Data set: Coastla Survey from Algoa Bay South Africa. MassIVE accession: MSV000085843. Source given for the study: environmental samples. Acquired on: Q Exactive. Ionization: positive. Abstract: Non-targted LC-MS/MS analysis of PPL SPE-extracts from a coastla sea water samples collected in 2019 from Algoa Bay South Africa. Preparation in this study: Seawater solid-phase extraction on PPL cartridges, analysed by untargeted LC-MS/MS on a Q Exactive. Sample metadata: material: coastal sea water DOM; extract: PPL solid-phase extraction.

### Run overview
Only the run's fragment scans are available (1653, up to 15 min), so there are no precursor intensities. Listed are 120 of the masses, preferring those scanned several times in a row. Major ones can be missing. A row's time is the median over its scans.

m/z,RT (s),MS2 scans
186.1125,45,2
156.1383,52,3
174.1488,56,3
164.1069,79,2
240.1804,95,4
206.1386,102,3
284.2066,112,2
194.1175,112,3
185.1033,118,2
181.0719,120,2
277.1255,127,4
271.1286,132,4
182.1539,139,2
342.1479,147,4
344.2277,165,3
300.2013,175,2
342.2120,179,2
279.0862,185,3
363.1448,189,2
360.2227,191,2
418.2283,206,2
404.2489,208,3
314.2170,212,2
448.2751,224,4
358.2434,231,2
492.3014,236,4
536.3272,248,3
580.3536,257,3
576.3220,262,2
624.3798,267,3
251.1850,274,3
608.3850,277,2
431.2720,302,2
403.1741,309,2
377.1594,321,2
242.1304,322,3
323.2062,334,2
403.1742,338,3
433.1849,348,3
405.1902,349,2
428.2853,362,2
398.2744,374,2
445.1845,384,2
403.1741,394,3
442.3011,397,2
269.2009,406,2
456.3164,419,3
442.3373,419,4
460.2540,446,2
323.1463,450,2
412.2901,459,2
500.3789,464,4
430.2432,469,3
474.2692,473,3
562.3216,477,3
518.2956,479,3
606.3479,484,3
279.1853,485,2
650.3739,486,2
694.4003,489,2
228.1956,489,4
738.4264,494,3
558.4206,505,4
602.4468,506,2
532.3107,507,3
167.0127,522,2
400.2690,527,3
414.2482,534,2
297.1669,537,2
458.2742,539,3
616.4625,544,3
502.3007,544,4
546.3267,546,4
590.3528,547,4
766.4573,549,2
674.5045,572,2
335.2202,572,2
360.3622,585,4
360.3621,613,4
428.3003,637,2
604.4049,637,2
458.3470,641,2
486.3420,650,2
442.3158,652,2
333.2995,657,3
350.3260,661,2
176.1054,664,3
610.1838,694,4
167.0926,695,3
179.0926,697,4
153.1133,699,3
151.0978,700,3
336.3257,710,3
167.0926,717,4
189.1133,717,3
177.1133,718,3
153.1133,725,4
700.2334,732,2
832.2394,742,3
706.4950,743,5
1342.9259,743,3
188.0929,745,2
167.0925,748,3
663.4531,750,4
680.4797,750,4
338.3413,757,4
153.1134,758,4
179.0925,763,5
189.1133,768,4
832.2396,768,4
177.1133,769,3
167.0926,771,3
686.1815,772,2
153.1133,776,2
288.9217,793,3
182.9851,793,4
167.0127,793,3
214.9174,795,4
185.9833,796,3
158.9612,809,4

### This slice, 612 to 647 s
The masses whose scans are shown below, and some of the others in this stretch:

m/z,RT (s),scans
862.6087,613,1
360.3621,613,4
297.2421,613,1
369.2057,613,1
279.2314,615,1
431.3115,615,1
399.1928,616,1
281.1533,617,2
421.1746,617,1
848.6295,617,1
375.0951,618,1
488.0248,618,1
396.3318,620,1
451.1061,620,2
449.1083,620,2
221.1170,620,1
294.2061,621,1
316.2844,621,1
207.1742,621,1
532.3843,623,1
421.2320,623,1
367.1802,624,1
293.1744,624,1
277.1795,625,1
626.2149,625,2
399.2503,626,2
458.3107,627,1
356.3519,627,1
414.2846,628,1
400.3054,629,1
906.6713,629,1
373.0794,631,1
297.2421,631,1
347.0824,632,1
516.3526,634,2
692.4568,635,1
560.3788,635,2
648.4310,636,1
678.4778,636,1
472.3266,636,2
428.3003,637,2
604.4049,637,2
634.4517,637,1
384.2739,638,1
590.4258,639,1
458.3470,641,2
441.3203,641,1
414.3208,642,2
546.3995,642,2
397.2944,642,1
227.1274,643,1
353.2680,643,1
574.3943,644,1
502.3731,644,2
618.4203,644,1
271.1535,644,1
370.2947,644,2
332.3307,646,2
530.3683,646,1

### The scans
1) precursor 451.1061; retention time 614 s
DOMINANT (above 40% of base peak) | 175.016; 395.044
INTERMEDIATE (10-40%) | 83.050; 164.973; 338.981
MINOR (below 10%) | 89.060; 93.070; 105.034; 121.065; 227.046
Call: Losses from the precursor: C4H8 to 395.044. Fragments with one fitting formula: 121.065 C8H9O+, 93.070 C7H9+, 89.060 C4H9O2+, 83.050 C5H7O+. No confident formula. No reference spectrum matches.

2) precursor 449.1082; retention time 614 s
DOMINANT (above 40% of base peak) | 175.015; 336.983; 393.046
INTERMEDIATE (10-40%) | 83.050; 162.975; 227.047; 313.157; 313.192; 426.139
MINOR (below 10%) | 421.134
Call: Losses from the precursor: C4H8 to 393.046. Fragments with one fitting formula: 83.050 C5H7O+. No confident formula. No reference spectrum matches.

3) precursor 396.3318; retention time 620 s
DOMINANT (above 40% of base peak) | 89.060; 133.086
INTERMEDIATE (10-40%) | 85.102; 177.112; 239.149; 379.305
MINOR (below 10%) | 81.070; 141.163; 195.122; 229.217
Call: C20H46NO6+; most likely C20H42O6 as [M+NH4]+. No structure assigned. Class: Organooxygen compounds.
Structure candidates for C20H42O6 [M+NH4]+, most likely first:
2-[2-[2-[2-(2-decoxyethoxy)ethoxy]ethoxy]ethoxy]ethanol, CCCCCCCCCCOCCOCCOCCOCCOCCO (52%)
CCCCC(C)CCCCOCCOCCOCCOCCOCCO (6%)
CCCCCCC(C)CCOCCOCCOCCOCCOCCO (5%)
CC(C)CCCCCCCOCCOCCOCCOCCOCCO (4%)
CCCCCC(C)CCCOCCOCCOCCOCCOCCO (4%)
not listed (29%)

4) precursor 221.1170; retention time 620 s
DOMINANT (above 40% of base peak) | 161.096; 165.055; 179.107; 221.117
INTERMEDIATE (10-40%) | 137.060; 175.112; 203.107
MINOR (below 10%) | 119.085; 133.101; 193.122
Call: The ion is C13H17O3+.

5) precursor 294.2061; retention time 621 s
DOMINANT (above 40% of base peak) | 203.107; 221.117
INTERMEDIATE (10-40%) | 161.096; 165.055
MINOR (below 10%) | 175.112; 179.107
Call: The ion is C17H28NO3+. Class: Benzene and substituted derivatives.

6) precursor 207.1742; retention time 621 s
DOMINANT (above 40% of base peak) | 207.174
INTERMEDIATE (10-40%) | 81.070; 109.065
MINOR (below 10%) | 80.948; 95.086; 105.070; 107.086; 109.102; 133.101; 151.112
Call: The ion is C14H23O+.

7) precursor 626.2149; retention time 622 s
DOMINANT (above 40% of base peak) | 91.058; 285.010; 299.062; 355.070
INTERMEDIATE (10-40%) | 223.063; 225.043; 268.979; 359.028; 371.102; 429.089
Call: Reads as siloxane background ion.

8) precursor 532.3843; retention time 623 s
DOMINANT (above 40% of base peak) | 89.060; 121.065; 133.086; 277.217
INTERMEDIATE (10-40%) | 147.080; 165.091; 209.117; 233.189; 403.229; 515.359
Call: Losses from the precursor: NH3 to 515.359. Likely CC(C)(C)CC(C)(C)c1ccc(OCCOCCOCCOCCOCCOCCOCCO)cc1 (C28H50O8, [M+NH4]+). Class: Benzene and substituted derivatives.
Structure candidates for C28H50O8 [M+NH4]+, most likely first:
CC(C)(C)CC(C)(C)c1ccc(OCCOCCOCCOCCOCCOCCOCCO)cc1 (77%)
not listed (23%)

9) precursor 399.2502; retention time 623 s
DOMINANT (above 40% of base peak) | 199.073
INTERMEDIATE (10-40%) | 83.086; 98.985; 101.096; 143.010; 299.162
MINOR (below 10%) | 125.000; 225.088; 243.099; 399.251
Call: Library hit: Tri(butoxyethyl)phosphate; C18H39O7P; [M+H]+; CCCCOCCOP(=O)(OCCOCCCC)OCCOCCCC. Belongs to Organic phosphoric acids and derivatives.

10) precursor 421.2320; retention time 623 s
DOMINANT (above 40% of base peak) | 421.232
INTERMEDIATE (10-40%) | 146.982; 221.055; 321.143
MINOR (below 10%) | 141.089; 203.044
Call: Elutes with scan 9, and the two masses fit one molecule, C18H39O7P, as [M+H]+ there and [M+Na]+ here. The ion is then C18H39NaO7P+.
Structure candidates for C18H39O7P [M+Na]+, most likely first:
Tri(butoxyethyl)phosphate, CCCCOCCOP(=O)(OCCOCCCC)OCCOCCCC (17%)
not listed (83%)

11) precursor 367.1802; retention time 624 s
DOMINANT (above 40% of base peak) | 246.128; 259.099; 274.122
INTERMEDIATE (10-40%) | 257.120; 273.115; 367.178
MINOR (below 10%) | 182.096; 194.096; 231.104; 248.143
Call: C25H23N2O+; most likely C25H22N2O as [M+H]+. No structure assigned.

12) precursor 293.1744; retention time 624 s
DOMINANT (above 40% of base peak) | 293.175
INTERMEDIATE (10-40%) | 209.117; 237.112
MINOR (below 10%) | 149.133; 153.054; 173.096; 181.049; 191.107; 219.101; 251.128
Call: C17H25O4+; most likely C17H24O4 as [M+H]+. No structure assigned.

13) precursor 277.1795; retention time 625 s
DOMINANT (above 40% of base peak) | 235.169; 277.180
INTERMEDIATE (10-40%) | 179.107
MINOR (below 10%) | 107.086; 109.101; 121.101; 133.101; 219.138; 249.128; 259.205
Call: The ion is C17H25O3+.

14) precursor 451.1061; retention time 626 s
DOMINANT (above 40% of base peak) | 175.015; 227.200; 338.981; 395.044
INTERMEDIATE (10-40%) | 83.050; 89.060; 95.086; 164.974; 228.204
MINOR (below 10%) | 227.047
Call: Losses from the precursor: C4H8 to 395.044. Fragments with one fitting formula: 95.086 C7H11+. No confident formula. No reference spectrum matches.

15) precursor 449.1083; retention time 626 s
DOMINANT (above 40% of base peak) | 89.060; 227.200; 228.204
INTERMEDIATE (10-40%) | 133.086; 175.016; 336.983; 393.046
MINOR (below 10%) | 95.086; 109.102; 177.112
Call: Losses from the precursor: C4H8 to 393.046. Fragments with one fitting formula: 133.086 C6H13O3+, 109.102 C8H13+, 95.086 C7H11+, 89.060 C4H9O2+. Often a marker: 133.086 (polyethylene glycol unit), 89.060 (polyethylene glycol unit); isomers are possible. No confident formula. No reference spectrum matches.

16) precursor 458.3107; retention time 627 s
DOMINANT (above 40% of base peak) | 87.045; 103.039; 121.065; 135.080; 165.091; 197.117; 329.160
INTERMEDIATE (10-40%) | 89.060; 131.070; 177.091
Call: C24H44NO7+; most likely C24H40O7 as [M+NH4]+. No structure assigned.
Structure candidates for C24H40O7 [M+NH4]+, most likely first:
CC(C)(C)CC(C)(C)c1ccc(OCCOCCOCCOCCOCC(=O)O)cc1 (in silico) (12%)
CCCCCC(C)(C)c1ccc(OCCOCCOCCOCCOCC(=O)O)cc1 (10%)
not listed (78%)

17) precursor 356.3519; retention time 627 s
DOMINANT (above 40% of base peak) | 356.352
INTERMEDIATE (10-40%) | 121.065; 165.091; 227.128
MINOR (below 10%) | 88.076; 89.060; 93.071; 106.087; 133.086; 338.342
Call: Losses from the precursor: H2O to 338.342. Fragments with one fitting formula: 133.086 C6H13O3+, 121.065 C8H9O+, 106.087 C4H12NO2+, 89.060 C4H9O2+, 88.076 C4H10NO+. Often a marker: 133.086 (polyethylene glycol unit), 89.060 (polyethylene glycol unit); isomers are possible. No confident formula. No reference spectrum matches.

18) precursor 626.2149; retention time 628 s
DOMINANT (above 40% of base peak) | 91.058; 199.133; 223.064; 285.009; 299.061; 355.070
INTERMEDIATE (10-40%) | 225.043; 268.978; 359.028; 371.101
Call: Reads as siloxane background ion.

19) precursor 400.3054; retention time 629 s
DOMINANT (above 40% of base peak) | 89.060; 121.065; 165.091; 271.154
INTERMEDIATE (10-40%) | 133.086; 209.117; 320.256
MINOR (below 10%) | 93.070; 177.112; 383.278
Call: The ion is C22H42NO5+. Class: Benzene and substituted derivatives.

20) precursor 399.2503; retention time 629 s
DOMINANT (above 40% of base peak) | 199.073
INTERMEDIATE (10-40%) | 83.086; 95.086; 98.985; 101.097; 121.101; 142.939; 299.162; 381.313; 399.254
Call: Likely Tri(butoxyethyl)phosphate, CCCCOCCOP(=O)(OCCOCCCC)OCCOCCCC (C18H39O7P, [M+H]+). Class: Organic phosphoric acids and derivatives.
Structure candidates for C18H39O7P [M+H]+, most likely first:
Tri(butoxyethyl)phosphate, CCCCOCCOP(=O)(OCCOCCCC)OCCOCCCC (83%)
not listed (17%)

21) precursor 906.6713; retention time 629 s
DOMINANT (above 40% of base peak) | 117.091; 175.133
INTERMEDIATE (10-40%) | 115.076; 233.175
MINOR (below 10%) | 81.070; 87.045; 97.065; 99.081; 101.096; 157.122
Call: Likely CC(O)COC(C)COC(C)COC(C)COC(C)COC(C)COC(C)COC(C)COC(C)COC(C)COC(C)COC(C)COC(C)COC(C)COC(C)CO (C45H92O16, [M+NH4]+). Class: Organooxygen compounds.
Structure candidates for C45H92O16 [M+NH4]+, most likely first:
CC(O)COC(C)COC(C)COC(C)COC(C)COC(C)COC(C)COC(C)COC(C)COC(C)COC(C)COC(C)COC(C)COC(C)COC(C)CO (77%)
not listed (23%)

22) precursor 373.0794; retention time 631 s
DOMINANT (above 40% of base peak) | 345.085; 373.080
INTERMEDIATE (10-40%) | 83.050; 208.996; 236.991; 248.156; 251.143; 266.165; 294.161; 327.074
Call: Losses from the precursor: CO to 345.085, CH2O2 to 327.074. Fragments with one fitting formula: 83.050 C5H7O+. Candidate ion formulas, none certain: C20H22BrO2+ 0.62; C15H18ClN2O7+ 0.22; C19H14N2NaO5+ 0.14. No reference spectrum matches.

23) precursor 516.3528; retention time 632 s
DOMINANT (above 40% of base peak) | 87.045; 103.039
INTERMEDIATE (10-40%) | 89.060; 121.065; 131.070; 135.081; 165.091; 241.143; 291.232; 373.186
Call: Tentatively CCCCCCCCCc1ccc(OCCOCCOCCOCCOCCOCC(=O)O)cc1 or a related isomer (C27H46O8, [M+NH4]+).
Structure candidates for C27H46O8 [M+NH4]+, most likely first:
CCCCCCCCCc1ccc(OCCOCCOCCOCCOCCOCC(=O)O)cc1 (42%)
CCC(C)CCC(CC)c1ccc(OCCOCCOCCOCCOCCOCC(=O)O)cc1 (8%)
not listed (50%)

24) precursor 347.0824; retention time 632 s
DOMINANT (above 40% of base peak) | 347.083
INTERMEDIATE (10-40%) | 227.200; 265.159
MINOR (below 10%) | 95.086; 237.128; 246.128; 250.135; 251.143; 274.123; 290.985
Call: Fragments with one fitting formula: 95.086 C7H11+. No confident formula. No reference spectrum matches.

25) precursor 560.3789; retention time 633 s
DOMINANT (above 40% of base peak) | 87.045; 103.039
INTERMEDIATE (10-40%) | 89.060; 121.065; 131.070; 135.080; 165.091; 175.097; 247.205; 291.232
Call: Tentatively CCCCCCCCCc1ccc(OCCOCCOCCOCCOCCOCCOCC(=O)O)cc1 or a related isomer (C29H50O9, [M+NH4]+).
Structure candidates for C29H50O9 [M+NH4]+, most likely first:
CCCCCCCCCc1ccc(OCCOCCOCCOCCOCCOCCOCC(=O)O)cc1 (36%)
CCC(C)CCC(CC)c1ccc(OCCOCCOCCOCCOCCOCCOCC(=O)O)cc1 (8%)
not listed (56%)

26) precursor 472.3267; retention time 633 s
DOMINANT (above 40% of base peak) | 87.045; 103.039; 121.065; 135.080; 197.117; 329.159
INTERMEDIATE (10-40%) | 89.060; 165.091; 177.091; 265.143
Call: Tentatively CCCCCCCCCc1ccc(OCCOCCOCCOCCOCC(=O)O)cc1 or a related isomer (C25H42O7, [M+NH4]+).
Structure candidates for C25H42O7 [M+NH4]+, most likely first:
CCCCCCCCCc1ccc(OCCOCCOCCOCCOCC(=O)O)cc1 (21%)
CCC(C)CCC(CC)c1ccc(OCCOCCOCCOCCOCC(=O)O)cc1 (9%)
CCCCCCC(C)(C)c1ccc(OCCOCCOCCOCCOCC(=O)O)cc1 (in silico) (5%)
not listed (65%)

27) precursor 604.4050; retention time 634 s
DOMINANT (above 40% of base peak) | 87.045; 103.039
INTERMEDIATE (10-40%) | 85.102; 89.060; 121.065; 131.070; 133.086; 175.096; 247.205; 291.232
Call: Tentatively CCCCCCCCCc1ccc(OCCOCCOCCOCCOCCOCCOCCOCC(=O)O)cc1 or a related isomer (C31H54O10, [M+NH4]+). Class: Phenol ethers.
Structure candidates for C31H54O10 [M+NH4]+, most likely first:
CCCCCCCCCc1ccc(OCCOCCOCCOCCOCCOCCOCCOCC(=O)O)cc1 (39%)
CCC(C)CCC(CC)c1ccc(OCCOCCOCCOCCOCCOCCOCCOCC(=O)O)cc1 (5%)
CCCCCCC(C)(C)c1ccc(OCCOCCOCCOCCOCCOCCOCCOCC(=O)O)cc1 (in silico) (3%)
not listed (53%)

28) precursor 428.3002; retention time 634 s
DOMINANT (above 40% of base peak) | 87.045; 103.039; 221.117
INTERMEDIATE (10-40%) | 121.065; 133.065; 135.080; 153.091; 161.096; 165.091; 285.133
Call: Tentatively 2-[2-[2-[2-(4-nonylphenoxy)ethoxy]ethoxy]ethoxy]acetic acid, CCCCCCCCCc1ccc(OCCOCCOCCOCC(=O)O)cc1 or a related isomer (C23H38O6, [M+NH4]+).
Structure candidates for C23H38O6 [M+NH4]+, most likely first:
2-[2-[2-[2-(4-nonylphenoxy)ethoxy]ethoxy]ethoxy]acetic acid, CCCCCCCCCc1ccc(OCCOCCOCCOCC(=O)O)cc1 (11%)
CCC(C)CCC(CC)c1ccc(OCCOCCOCCOCC(=O)O)cc1 (8%)
not listed (81%)

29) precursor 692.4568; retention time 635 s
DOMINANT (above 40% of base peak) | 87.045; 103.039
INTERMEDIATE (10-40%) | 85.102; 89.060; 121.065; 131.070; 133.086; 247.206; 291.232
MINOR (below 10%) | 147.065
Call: Tentatively CCCCCCCCCc1ccc(OCCOCCOCCOCCOCCOCCOCCOCCOCCOCC(=O)O)cc1 or a related isomer (C35H62O12, [M+NH4]+).
Structure candidates for C35H62O12 [M+NH4]+, most likely first:
CCCCCCCCCc1ccc(OCCOCCOCCOCCOCCOCCOCCOCCOCCOCC(=O)O)cc1 (27%)
CCC(C)CCC(CC)c1ccc(OCCOCCOCCOCCOCCOCCOCCOCCOCCOCC(=O)O)cc1 (3%)
not listed (70%)

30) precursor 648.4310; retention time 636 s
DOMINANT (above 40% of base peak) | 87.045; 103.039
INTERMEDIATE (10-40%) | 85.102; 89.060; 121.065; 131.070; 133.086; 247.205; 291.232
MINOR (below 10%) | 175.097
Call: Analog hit: Nonoxynol-9 | CCCCCCCCCc1ccc(OCCOCCOCCOCCOCCOCCOCCOCCOCCO)cc1 | [M+NH4]+ | delta +13.9793 | +O -H2. 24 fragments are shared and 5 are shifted. Formula C33H58O11, [M+NH4]+. The link is tentative.

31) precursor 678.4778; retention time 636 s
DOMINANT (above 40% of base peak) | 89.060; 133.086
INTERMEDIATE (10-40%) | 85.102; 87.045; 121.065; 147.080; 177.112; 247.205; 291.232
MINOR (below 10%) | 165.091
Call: Tentatively CCCCCCCCCc1ccc(OCCOCCOCCOCCOCCOCCOCCOCCOCCOCCO)cc1 or a related isomer (C35H64O11, [M+NH4]+). Class: Phenol ethers.
Structure candidates for C35H64O11 [M+NH4]+, most likely first:
CCCCCCCCCc1ccc(OCCOCCOCCOCCOCCOCCOCCOCCOCCOCCO)cc1 (18%)
CCCCCCC(C)(C)c1ccc(OCCOCCOCCOCCOCCOCCOCCOCCOCCOCCO)cc1 (14%)
CC(C)CC(C)CC(C)c1ccc(OCCOCCOCCOCCOCCOCCOCCOCCOCCOCCO)cc1 (6%)
not listed (62%)

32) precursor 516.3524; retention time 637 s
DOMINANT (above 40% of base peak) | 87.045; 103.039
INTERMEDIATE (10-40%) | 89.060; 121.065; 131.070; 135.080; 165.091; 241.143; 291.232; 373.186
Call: Tentatively CCCCCCCCCc1ccc(OCCOCCOCCOCCOCCOCC(=O)O)cc1 or a related isomer (C27H46O8, [M+NH4]+).
Structure candidates for C27H46O8 [M+NH4]+, most likely first:
CCCCCCCCCc1ccc(OCCOCCOCCOCCOCCOCC(=O)O)cc1 (42%)
CCC(C)CCC(CC)c1ccc(OCCOCCOCCOCCOCCOCC(=O)O)cc1 (8%)
not listed (50%)

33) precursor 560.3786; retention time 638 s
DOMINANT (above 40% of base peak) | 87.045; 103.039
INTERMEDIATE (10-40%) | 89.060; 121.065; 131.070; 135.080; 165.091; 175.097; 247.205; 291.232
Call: Tentatively CCCCCCCCCc1ccc(OCCOCCOCCOCCOCCOCCOCC(=O)O)cc1 or a related isomer (C29H50O9, [M+NH4]+).
Structure candidates for C29H50O9 [M+NH4]+, most likely first:
CCCCCCCCCc1ccc(OCCOCCOCCOCCOCCOCCOCC(=O)O)cc1 (36%)
CCC(C)CCC(CC)c1ccc(OCCOCCOCCOCCOCCOCCOCC(=O)O)cc1 (8%)
not listed (56%)

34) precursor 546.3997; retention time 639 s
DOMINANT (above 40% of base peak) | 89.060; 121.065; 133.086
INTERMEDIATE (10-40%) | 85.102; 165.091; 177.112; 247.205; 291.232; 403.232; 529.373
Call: Tentatively CCCCCCCCCc1ccc(OCCOCCOCCOCCOCCOCCOCCO)cc1 or a related isomer (C29H52O8, [M+NH4]+). Class: Benzene and substituted derivatives.
Structure candidates for C29H52O8 [M+NH4]+, most likely first:
CCCCCCCCCc1ccc(OCCOCCOCCOCCOCCOCCOCCO)cc1 (22%)
CCCCCCC(C)(C)c1ccc(OCCOCCOCCOCCOCCOCCOCCO)cc1 (18%)
not listed (60%)

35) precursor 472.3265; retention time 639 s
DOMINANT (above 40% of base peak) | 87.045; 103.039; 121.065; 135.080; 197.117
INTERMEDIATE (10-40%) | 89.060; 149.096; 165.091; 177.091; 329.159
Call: Tentatively CCCCCCCCCc1ccc(OCCOCCOCCOCCOCC(=O)O)cc1 or a related isomer (C25H42O7, [M+NH4]+).
Structure candidates for C25H42O7 [M+NH4]+, most likely first:
CCCCCCCCCc1ccc(OCCOCCOCCOCCOCC(=O)O)cc1 (21%)
CCC(C)CCC(CC)c1ccc(OCCOCCOCCOCCOCC(=O)O)cc1 (9%)
CCCCCCC(C)(C)c1ccc(OCCOCCOCCOCCOCC(=O)O)cc1 (in silico) (5%)
not listed (65%)

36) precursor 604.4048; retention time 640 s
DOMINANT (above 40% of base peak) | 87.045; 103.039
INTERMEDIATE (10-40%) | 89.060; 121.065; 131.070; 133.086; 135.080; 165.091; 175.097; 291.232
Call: Tentatively CCCCCCCCCc1ccc(OCCOCCOCCOCCOCCOCCOCCOCC(=O)O)cc1 or a related isomer (C31H54O10, [M+NH4]+). Class: Phenol ethers.
Structure candidates for C31H54O10 [M+NH4]+, most likely first:
CCCCCCCCCc1ccc(OCCOCCOCCOCCOCCOCCOCCOCC(=O)O)cc1 (39%)
CCC(C)CCC(CC)c1ccc(OCCOCCOCCOCCOCCOCCOCCOCC(=O)O)cc1 (5%)
CCCCCCC(C)(C)c1ccc(OCCOCCOCCOCCOCCOCCOCCOCC(=O)O)cc1 (in silico) (3%)
not listed (53%)

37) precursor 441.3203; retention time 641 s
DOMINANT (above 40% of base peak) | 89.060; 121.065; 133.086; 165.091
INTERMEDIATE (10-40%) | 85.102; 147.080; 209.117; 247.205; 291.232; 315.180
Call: C25H45O6+; most likely C25H44O6 as [M+H]+. No structure assigned. Class: Benzene and substituted derivatives.
Structure candidates for C25H44O6 [M+H]+, most likely first:
CCCCCCC(C)(C)c1ccc(OCCOCCOCCOCCOCCO)cc1 (23%)
CCCCCCCCCc1ccc(OCCOCCOCCOCCOCCO)cc1 (22%)
not listed (55%)

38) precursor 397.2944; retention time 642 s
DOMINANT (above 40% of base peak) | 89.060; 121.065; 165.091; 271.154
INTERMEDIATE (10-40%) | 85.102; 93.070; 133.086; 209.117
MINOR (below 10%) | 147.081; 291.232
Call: C23H41O5+; most likely C23H40O5 as [M+H]+. No structure assigned.
Structure candidates for C23H40O5 [M+H]+, most likely first:
CCCCCCC(C)(C)c1ccc(OCCOCCOCCOCCO)cc1 (25%)
nonoxynol 4, CCCCCCCCCc1ccc(OCCOCCOCCOCCO)cc1 (19%)
not listed (56%)

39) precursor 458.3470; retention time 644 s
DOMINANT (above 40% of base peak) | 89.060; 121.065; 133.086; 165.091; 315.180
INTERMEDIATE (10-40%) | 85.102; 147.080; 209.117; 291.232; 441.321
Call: Comes out with scan 37, and together they fit one molecule, C25H44O6, as [M+H]+ there and [M+NH4]+ here. That would make the ion C25H48NO6+.
Structure candidates for C25H44O6 [M+NH4]+, most likely first:
CCCCCCC(C)(C)c1ccc(OCCOCCOCCOCCOCCO)cc1 (28%)
CCCCCCCCCc1ccc(OCCOCCOCCOCCOCCO)cc1 (14%)
not listed (58%)

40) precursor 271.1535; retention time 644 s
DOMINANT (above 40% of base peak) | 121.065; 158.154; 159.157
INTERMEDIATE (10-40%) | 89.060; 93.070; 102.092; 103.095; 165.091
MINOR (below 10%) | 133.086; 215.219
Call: Tentative composition C14H23O5+.

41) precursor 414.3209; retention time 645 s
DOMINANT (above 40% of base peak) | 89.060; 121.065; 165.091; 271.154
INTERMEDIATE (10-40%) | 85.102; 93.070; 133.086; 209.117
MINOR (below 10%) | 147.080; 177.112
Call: Appears at about the same time as scan 38, and the two masses fit one molecule, C23H40O5, as [M+H]+ there and [M+NH4]+ here. So this ion is probably C23H44NO5+.

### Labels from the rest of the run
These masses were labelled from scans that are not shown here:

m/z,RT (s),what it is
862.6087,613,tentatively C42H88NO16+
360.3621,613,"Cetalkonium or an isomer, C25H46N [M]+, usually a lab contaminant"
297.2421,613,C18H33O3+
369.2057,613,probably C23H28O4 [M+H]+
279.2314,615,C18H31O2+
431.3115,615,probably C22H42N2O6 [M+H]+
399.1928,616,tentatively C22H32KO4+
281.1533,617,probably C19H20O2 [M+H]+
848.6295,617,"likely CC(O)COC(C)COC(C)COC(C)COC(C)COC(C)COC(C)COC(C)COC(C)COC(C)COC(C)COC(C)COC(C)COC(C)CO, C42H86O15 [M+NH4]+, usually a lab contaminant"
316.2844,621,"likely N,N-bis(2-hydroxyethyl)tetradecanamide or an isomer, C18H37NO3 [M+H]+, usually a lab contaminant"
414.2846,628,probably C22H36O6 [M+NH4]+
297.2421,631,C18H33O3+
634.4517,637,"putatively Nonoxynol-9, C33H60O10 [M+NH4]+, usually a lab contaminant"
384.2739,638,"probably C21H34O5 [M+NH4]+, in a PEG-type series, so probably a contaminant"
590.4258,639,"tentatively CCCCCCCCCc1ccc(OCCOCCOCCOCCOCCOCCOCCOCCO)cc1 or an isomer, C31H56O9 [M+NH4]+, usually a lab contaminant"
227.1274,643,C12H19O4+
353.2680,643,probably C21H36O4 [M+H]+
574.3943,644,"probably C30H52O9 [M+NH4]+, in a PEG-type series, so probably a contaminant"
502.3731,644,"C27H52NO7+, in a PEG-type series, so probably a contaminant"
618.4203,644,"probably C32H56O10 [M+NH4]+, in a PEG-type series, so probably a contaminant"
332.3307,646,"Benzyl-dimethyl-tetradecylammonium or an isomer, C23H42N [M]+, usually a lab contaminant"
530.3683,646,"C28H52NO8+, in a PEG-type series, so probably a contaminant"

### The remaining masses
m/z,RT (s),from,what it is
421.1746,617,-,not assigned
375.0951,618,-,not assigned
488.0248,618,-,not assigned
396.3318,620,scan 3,probably C20H42O6 [M+NH4]+
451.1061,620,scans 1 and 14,not assigned
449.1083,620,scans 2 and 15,not assigned
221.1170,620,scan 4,C13H17O3+
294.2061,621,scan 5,C17H28NO3+
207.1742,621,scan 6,C14H23O+
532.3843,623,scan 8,"likely CC(C)(C)CC(C)(C)c1ccc(OCCOCCOCCOCCOCCOCCOCCO)cc1, C28H50O8 [M+NH4]+, usually a lab contaminant"
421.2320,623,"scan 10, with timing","probably [M+Na]+ of the molecule that gives 399.2503 (putatively Tri(butoxyethyl)phosphate), usually a lab contaminant"
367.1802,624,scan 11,probably C25H22N2O [M+H]+
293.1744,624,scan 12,probably C17H24O4 [M+H]+
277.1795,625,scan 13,C17H25O3+
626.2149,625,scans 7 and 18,probably a siloxane background ion
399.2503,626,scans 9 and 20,"putatively Tri(butoxyethyl)phosphate, C18H39O7P [M+H]+, usually a lab contaminant"
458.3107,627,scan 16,probably C24H40O7 [M+NH4]+
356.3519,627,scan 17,not assigned
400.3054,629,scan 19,C22H42NO5+
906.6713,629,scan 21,"likely CC(O)COC(C)COC(C)COC(C)COC(C)COC(C)COC(C)COC(C)COC(C)COC(C)COC(C)COC(C)COC(C)COC(C)COC(C)CO, C45H92O16 [M+NH4]+, usually a lab contaminant"
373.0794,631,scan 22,not assigned
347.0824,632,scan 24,not assigned
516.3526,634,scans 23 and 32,"tentatively CCCCCCCCCc1ccc(OCCOCCOCCOCCOCCOCC(=O)O)cc1 or an isomer, C27H46O8 [M+NH4]+, usually a lab contaminant"
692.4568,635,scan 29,"tentatively CCCCCCCCCc1ccc(OCCOCCOCCOCCOCCOCCOCCOCCOCCOCC(=O)O)cc1 or an isomer, C35H62O12 [M+NH4]+, usually a lab contaminant"
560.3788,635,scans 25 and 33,"tentatively CCCCCCCCCc1ccc(OCCOCCOCCOCCOCCOCCOCC(=O)O)cc1 or an isomer, C29H50O9 [M+NH4]+, usually a lab contaminant"
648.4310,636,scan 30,"probably C33H58O11 [M+NH4]+, in a PEG-type series, so probably a contaminant"
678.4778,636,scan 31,"tentatively CCCCCCCCCc1ccc(OCCOCCOCCOCCOCCOCCOCCOCCOCCOCCO)cc1 or an isomer, C35H64O11 [M+NH4]+, usually a lab contaminant"
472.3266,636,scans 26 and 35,"tentatively CCCCCCCCCc1ccc(OCCOCCOCCOCCOCC(=O)O)cc1 or an isomer, C25H42O7 [M+NH4]+, usually a lab contaminant"
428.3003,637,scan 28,"tentatively 2-[2-[2-[2-(4-nonylphenoxy)ethoxy]ethoxy]ethoxy]acetic acid or an isomer, C23H38O6 [M+NH4]+, usually a lab contaminant"
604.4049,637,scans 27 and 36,"tentatively CCCCCCCCCc1ccc(OCCOCCOCCOCCOCCOCCOCCOCC(=O)O)cc1 or an isomer, C31H54O10 [M+NH4]+, usually a lab contaminant"
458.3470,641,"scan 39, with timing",probably [M+NH4]+ of the molecule that gives 441.3203 (C25H44O6)
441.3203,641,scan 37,probably C25H44O6 [M+H]+
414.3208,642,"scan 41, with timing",probably [M+NH4]+ of the molecule that gives 397.2944 (C23H40O5)
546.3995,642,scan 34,"tentatively CCCCCCCCCc1ccc(OCCOCCOCCOCCOCCOCCOCCO)cc1 or an isomer, C29H52O8 [M+NH4]+, usually a lab contaminant"
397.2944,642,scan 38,probably C23H40O5 [M+H]+
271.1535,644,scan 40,tentatively C14H23O5+
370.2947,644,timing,probably [M+NH4]+ of the molecule that gives 353.2680 (C21H36O4)

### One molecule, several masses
- At 626 s, 2 masses probably come from one molecule, putatively Tri(butoxyethyl)phosphate (C18H39O7P), usually a lab contaminant: 399.2503 [M+H]+ and 421.2320 [M+Na]+.
- At 641 s, 2 masses probably come from one molecule, C25H44O6: 441.3203 [M+H]+ and 458.3470 [M+NH4]+.
- At 642 s, 2 masses probably come from one molecule, C23H40O5: 397.2944 [M+H]+ and 414.3208 [M+NH4]+.
- At 643 s, 2 masses probably come from one molecule, C21H36O4: 353.2680 [M+H]+ and 370.2947 [M+NH4]+.